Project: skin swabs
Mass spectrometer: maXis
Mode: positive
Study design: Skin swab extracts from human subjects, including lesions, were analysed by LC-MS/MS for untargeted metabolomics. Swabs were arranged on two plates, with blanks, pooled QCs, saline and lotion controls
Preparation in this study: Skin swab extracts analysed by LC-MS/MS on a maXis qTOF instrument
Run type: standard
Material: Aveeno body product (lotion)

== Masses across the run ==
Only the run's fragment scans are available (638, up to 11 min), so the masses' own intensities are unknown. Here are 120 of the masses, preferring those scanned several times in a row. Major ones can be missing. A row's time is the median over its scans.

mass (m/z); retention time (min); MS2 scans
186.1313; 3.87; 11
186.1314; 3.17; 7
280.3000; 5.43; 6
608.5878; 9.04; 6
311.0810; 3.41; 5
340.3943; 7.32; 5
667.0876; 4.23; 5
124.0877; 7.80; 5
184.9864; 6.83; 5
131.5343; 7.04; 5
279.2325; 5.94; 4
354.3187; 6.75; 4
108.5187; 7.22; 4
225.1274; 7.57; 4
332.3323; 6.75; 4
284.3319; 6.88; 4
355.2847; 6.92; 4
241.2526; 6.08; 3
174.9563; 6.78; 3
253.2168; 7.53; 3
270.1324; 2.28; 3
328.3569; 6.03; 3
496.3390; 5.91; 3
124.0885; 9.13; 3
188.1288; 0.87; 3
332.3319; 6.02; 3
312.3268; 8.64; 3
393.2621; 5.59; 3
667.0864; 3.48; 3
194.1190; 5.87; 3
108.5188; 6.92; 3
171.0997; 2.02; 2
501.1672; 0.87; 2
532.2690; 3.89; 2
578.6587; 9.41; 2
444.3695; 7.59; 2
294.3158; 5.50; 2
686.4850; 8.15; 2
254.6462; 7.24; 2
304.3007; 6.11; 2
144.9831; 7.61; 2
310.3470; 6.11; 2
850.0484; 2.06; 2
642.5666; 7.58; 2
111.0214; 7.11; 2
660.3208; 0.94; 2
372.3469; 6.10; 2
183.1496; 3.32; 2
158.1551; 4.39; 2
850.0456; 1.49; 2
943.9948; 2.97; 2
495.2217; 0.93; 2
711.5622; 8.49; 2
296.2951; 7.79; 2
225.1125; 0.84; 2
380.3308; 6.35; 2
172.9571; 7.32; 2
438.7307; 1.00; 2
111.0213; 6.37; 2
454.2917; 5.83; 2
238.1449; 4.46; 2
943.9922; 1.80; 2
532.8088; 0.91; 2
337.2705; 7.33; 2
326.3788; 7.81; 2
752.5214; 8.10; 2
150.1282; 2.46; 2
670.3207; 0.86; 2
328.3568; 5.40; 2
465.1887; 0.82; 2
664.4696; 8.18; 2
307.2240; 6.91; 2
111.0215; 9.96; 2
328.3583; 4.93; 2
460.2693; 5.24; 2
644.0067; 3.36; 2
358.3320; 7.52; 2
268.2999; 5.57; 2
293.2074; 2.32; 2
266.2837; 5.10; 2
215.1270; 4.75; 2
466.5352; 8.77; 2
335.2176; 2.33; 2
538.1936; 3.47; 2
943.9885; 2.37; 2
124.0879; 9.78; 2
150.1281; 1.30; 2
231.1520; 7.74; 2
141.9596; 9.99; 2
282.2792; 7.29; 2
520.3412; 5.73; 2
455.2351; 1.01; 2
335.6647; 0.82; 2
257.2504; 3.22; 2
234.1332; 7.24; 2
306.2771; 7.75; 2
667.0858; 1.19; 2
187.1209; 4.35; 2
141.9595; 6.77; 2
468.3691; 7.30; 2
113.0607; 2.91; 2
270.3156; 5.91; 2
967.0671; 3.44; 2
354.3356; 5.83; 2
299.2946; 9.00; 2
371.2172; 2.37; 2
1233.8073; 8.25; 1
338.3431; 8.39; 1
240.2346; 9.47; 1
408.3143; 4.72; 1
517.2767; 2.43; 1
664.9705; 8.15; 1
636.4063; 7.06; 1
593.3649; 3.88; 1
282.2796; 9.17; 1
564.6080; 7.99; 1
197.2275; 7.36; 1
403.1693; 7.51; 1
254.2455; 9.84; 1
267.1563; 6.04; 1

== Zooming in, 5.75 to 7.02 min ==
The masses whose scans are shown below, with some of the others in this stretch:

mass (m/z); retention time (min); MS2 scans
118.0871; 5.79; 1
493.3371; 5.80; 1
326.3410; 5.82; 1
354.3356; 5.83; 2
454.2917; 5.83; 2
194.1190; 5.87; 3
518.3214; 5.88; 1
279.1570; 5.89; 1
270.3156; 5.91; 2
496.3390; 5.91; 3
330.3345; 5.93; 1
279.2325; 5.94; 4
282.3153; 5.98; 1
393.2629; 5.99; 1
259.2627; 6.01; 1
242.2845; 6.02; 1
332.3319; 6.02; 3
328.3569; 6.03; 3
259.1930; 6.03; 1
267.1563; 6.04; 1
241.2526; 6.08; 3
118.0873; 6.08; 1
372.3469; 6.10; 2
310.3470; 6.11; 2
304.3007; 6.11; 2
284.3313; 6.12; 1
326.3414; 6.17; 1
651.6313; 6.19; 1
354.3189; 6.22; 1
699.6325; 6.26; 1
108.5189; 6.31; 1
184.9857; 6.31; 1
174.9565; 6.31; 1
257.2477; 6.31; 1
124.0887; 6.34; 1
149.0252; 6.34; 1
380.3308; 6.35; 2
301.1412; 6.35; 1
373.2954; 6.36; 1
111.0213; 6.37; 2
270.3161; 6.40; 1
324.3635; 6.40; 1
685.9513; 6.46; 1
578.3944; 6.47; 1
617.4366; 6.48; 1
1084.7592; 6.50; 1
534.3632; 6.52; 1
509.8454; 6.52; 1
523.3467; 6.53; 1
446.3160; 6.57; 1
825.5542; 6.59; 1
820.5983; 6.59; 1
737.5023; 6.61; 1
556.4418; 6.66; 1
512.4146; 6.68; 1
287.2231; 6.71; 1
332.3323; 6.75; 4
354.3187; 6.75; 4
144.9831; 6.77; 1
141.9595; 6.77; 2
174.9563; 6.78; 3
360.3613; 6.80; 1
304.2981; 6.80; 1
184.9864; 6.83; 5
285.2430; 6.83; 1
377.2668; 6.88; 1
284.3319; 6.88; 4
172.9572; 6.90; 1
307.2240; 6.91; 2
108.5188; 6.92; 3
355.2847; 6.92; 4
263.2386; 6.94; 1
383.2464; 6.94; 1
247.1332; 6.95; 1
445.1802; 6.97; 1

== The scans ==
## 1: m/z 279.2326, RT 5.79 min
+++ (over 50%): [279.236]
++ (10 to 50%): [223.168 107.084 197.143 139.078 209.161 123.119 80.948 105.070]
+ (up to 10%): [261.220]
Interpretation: Losses from the precursor: H2O to 261.220, C4H8 to 223.168.

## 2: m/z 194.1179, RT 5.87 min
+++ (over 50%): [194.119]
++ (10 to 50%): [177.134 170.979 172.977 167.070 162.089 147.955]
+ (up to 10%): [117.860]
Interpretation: Tentative composition C11H16NO2+.

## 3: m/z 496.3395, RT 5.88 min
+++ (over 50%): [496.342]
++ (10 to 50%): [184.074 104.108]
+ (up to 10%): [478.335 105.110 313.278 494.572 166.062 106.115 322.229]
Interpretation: Level 3: LPC 16:0 | C24H50NO7P | [M+H]+.
Fragment ions:
- 496.342 C24H51NO7P+ precursor
- 104.108 C5H14NO+

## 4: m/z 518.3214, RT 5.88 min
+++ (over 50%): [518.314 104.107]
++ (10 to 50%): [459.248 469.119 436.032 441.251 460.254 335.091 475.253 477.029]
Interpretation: Appears at about the same time as scan 3, and together they fit one molecule, C24H50NO7P, as [M+H]+ there and [M+Na]+ here. From this scan alone: Losses from the precursor: C3H9N to 459.248. Small ions: 104.107 C5H14NO+. Possible markers: 104.107 (choline).

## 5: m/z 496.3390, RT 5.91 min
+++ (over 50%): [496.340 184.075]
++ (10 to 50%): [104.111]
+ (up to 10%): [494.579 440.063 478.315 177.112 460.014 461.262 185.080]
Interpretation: Ion formula C24H51NO7P+; adduct and structure open.

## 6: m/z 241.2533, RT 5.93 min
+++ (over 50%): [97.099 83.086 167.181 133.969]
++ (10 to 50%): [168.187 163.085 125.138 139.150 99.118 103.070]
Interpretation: Tentative composition C16H33O+.
Fragment ions:
- 167.181 C12H23+
- 139.150 C10H19+
- 99.118 C7H15+
- 97.099 C7H13+
- 83.086 C6H11+

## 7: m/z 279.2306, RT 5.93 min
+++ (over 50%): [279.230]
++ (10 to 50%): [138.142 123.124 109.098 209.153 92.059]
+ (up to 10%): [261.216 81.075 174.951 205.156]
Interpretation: Ion formula C18H31O2+; adduct and structure open. A better scan would help confirm this.

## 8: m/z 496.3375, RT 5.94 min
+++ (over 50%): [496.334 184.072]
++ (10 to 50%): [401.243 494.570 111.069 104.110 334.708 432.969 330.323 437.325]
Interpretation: Tentative composition C24H51NO7P+.

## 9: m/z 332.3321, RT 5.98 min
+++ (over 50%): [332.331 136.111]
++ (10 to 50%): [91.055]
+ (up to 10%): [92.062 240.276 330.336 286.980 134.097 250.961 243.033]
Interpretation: Ion formula C23H42N+; adduct and structure open.
Fragment ions:
- 332.331 C23H42N+ precursor
- 136.111 C9H14N+
- 134.097 C9H12N+
- 91.055 C7H7+

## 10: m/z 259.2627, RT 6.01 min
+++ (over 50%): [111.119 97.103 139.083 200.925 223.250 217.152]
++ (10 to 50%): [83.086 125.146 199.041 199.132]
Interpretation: Tentative composition C16H35O2+. A better scan would help confirm this. Much of the strong signal is not assigned to this ion.

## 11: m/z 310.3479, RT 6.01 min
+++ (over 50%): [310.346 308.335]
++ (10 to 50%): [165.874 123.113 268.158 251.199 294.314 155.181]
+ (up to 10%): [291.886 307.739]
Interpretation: Tentative composition C21H44N+. A better scan would help confirm this.

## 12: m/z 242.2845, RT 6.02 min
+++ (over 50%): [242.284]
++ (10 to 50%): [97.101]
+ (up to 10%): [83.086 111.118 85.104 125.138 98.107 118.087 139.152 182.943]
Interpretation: Ion formula C16H36N+; adduct and structure open. Class: Organonitrogen compounds.
Fragment ions:
- 242.284 C16H36N+ precursor
- 111.118 C8H15+
- 97.101 C7H13+
- 83.086 C6H11+

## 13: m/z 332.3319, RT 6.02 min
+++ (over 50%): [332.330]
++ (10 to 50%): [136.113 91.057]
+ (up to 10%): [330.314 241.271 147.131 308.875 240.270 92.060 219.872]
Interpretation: Ion formula C23H42N+; adduct and structure open. A better scan would help confirm this.

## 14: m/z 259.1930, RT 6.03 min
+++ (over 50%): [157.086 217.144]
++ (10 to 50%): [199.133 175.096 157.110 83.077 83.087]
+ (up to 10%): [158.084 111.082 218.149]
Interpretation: Losses from the precursor: C3H6 to 217.144. Small ions: 83.087 C6H11+. Candidate ion formulas, none certain: C14H27O4+ 0.29.

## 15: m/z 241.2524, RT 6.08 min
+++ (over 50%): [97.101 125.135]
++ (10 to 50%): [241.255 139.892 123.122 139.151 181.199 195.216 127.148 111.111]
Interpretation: Ion C16H33O+, likely [M+H]+ of C16H32O; structure open. Much of the strong signal is not assigned to this ion.

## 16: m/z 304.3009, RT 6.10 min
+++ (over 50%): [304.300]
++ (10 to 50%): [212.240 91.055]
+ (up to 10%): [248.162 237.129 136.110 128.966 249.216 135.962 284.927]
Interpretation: Tentative composition C21H38N+.

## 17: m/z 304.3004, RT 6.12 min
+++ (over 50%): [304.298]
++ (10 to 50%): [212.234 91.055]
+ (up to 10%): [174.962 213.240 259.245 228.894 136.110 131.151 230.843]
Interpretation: Ion formula C21H38N+; adduct and structure open.

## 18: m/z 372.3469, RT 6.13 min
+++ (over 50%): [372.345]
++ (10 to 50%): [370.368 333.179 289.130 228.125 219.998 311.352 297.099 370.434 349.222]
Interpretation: Tentative composition C22H46NO3+. A better scan would help confirm this. Much of the strong signal is not assigned to this ion.

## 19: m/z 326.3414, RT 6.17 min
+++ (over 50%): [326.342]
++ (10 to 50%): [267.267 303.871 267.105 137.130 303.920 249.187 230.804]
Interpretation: Tentative composition C21H44NO+.

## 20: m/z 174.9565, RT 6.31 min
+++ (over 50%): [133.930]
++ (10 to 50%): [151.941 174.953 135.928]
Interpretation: Likely inorganic or metal-containing ion.

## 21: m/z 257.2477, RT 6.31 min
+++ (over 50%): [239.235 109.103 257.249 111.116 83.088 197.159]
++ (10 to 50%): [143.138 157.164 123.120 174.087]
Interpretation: Tentative composition C16H33O2+.

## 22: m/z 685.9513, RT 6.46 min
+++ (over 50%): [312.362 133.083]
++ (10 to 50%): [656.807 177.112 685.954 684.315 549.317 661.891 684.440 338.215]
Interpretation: No confident match or formula.

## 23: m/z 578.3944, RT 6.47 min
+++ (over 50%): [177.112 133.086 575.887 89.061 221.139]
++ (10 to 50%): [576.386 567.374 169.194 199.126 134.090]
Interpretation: Small ions: 169.194 C12H25+, 89.061 C4H9O2+. Possible markers: 89.061 (polyethylene glycol unit).

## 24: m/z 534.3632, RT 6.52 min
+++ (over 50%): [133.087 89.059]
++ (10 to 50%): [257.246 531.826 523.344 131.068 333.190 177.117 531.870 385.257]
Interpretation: Small ions: 89.059 C4H9O2+. Possible markers: 89.059 (polyethylene glycol unit).

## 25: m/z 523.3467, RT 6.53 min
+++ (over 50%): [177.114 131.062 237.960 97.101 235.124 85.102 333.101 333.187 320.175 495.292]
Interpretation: Small ions: 97.101 C7H13+, 85.102 C6H13+.

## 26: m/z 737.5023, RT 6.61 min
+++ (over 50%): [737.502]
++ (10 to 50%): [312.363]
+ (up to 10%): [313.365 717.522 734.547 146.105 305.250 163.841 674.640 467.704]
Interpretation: Tentative composition C36H74NaO13+. Another ion of the same compound would help confirm this.

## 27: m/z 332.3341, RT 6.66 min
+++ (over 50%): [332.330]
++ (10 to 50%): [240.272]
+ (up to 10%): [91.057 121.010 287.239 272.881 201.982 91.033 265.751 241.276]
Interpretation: Tentative composition C23H42N+. A better scan would help confirm this.

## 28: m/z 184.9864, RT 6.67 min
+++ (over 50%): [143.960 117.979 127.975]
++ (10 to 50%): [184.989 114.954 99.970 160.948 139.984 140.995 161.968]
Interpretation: Likely inorganic or metal-containing ion.

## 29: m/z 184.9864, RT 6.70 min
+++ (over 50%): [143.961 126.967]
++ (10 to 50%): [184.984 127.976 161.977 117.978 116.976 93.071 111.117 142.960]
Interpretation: Likely inorganic or metal-containing ion. A better scan would help confirm this.

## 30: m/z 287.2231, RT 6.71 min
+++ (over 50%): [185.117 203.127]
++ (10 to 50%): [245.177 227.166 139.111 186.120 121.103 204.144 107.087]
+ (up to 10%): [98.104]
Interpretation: Tentatively Diisopropyl sebacate, CC(C)OC(=O)CCCCCCCCC(=O)OC(C)C or a related isomer (C16H30O4, [M+H]+). Class: Fatty Acyls.
Fragment ions:
- 245.177 C13H25O4+
- 227.166 C13H23O3+
- 203.127 C10H19O4+
- 185.117 C10H17O3+
- 139.111 C9H15O+
- 107.087 C8H11+
Possible structures for C16H30O4 [M+H]+ (probability):
- 43% Diisopropyl sebacate, CC(C)OC(=O)CCCCCCCCC(=O)OC(C)C
- 57% not listed

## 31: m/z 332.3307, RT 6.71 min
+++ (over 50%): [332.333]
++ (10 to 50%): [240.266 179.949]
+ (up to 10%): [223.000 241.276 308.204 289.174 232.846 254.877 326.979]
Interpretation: Tentatively Benzyl-dimethyl-tetradecylammonium, CCCCCCCCCCCCCC[N+](C)(C)Cc1ccccc1 or a related isomer (C23H42N, [M]+).

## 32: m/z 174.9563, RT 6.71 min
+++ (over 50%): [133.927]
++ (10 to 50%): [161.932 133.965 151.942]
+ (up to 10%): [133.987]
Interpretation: Likely inorganic or metal-containing ion. A better scan would help confirm this.

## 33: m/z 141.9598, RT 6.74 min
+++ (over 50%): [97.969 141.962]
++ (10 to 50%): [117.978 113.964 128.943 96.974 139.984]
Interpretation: Losses from the precursor: CO to 113.964, CO2 to 97.969.

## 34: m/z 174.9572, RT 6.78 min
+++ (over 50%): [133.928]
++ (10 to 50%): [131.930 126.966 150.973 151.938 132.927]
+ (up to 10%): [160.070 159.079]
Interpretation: Likely inorganic or metal-containing ion.

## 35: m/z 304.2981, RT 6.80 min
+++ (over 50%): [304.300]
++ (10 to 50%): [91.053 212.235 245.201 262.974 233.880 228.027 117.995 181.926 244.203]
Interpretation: Tentative composition C21H38N+.

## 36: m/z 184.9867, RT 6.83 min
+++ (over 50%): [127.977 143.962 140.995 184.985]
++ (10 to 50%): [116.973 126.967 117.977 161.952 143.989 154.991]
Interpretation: Likely inorganic or metal-containing ion. A better scan would help confirm this.

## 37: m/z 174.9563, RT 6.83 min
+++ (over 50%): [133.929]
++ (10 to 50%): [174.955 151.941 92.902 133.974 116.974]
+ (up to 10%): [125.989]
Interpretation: Likely inorganic or metal-containing ion.

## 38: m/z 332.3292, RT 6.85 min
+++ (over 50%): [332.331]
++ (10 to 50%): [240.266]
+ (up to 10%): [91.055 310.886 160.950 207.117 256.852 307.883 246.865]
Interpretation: Tentatively Benzyl-dimethyl-tetradecylammonium, CCCCCCCCCCCCCC[N+](C)(C)Cc1ccccc1 or a related isomer (C23H42N, [M]+). Class: Benzene and substituted derivatives.
Fragment ions:
- 332.331 C23H42N+ precursor
- 240.266 C16H34N+
- 91.055 C7H7+

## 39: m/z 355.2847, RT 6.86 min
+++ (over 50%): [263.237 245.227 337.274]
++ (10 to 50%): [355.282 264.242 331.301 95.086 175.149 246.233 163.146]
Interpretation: Probably MG 18:2, C21H38O4, as [M+H]+.
Fragment ions:
- 355.282 C21H39O4+ precursor
- 337.274 C21H37O3+
- 263.237 C18H31O+
- 245.227 C18H29+
- 175.149 C13H19+
- 95.086 C7H11+

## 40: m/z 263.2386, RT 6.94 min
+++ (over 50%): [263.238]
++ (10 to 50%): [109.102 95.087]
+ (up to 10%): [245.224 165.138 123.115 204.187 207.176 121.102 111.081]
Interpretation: Tentative composition C18H31O+. May be an in-source fragment.

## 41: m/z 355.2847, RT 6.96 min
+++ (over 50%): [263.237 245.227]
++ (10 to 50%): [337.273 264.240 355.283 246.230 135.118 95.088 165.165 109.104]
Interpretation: Ion C21H39O4+, likely [M+H]+ of C21H38O4; structure open. Class: Fatty Acyls.
Fragment ions:
- 355.283 C21H39O4+ precursor
- 337.273 C21H37O3+
- 263.237 C18H31O+
- 245.227 C18H29+
- 165.165 C12H21+
- 135.118 C10H15+

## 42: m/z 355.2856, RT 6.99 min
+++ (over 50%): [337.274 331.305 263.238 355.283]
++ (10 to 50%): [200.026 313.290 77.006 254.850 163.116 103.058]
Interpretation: Tentative composition C21H39O4+. Much of the strong signal is not assigned to this ion.

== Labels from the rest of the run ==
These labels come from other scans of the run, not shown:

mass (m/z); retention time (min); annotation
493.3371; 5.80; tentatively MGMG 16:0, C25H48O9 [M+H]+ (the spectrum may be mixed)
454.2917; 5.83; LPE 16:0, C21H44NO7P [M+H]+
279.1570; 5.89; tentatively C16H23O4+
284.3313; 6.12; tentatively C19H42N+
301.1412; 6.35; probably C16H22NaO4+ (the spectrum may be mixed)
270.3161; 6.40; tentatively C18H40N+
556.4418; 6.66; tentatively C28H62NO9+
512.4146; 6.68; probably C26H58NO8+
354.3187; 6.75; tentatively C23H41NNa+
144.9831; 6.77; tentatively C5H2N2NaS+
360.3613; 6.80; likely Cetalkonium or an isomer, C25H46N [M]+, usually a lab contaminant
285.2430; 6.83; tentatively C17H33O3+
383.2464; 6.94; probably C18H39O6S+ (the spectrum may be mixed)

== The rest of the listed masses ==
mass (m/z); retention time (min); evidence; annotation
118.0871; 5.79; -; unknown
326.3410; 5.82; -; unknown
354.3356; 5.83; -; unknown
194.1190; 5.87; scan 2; tentatively C11H16NO2+
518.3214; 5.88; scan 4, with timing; probably [M+Na]+ of the molecule that gives 496.3390 (LPC 16:0)
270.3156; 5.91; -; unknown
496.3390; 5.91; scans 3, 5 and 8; LPC 16:0, C24H50NO7P [M+H]+
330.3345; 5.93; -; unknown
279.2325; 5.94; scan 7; probably C18H31O2+
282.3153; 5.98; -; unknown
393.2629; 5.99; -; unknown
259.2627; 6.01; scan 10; tentatively C16H35O2+ (the spectrum may be mixed)
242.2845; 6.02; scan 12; C16H36N+
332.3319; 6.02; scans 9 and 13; C23H42N+
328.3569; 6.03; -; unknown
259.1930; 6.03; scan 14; unknown
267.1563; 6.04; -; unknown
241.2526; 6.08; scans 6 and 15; probably C16H32O [M+H]+ (the spectrum may be mixed)
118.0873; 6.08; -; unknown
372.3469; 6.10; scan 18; tentatively C22H46NO3+ (the spectrum may be mixed)
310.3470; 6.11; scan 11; tentatively C21H44N+
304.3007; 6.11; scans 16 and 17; tentatively C21H38N+
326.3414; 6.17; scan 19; tentatively C21H44NO+
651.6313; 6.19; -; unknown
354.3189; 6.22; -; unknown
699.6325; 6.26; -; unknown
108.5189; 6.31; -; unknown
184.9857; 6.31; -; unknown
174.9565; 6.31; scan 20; probably an inorganic or metal-containing ion
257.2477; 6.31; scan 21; tentatively C16H33O2+
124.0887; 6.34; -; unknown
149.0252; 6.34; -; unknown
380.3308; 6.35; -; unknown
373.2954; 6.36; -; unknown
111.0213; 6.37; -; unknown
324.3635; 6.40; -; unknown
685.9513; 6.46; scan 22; unknown
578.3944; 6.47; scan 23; unknown
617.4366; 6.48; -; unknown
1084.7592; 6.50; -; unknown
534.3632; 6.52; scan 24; unknown
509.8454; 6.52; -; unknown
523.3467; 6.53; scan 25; unknown
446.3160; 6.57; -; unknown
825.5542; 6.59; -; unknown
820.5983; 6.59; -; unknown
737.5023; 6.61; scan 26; tentatively C36H74NaO13+
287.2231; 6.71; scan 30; tentatively Diisopropyl sebacate or an isomer, C16H30O4 [M+H]+, usually a lab contaminant
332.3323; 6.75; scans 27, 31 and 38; tentatively Benzyl-dimethyl-tetradecylammonium or an isomer, C23H42N [M]+, usually a lab contaminant
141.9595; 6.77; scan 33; unknown
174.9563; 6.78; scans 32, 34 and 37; probably an inorganic or metal-containing ion
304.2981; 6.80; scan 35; tentatively C21H38N+
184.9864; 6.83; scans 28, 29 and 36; probably an inorganic or metal-containing ion
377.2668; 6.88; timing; probably [M+Na]+ of the molecule that gives 355.2847 (likely MG 18:2)
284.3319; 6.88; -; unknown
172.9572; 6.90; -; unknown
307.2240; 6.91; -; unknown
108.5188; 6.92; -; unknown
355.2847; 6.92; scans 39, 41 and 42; likely MG 18:2, C21H38O4 [M+H]+
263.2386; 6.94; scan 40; tentatively C18H31O+
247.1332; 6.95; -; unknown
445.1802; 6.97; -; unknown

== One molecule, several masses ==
- At 5.91 min, 2 masses probably come from one molecule, LPC 16:0 (C24H50NO7P): 496.3390 [M+H]+ and 518.3214 [M+Na]+.
- At 6.92 min, 2 masses probably come from one molecule, likely MG 18:2 (C21H38O4): 355.2847 [M+H]+ and 377.2668 [M+Na]+.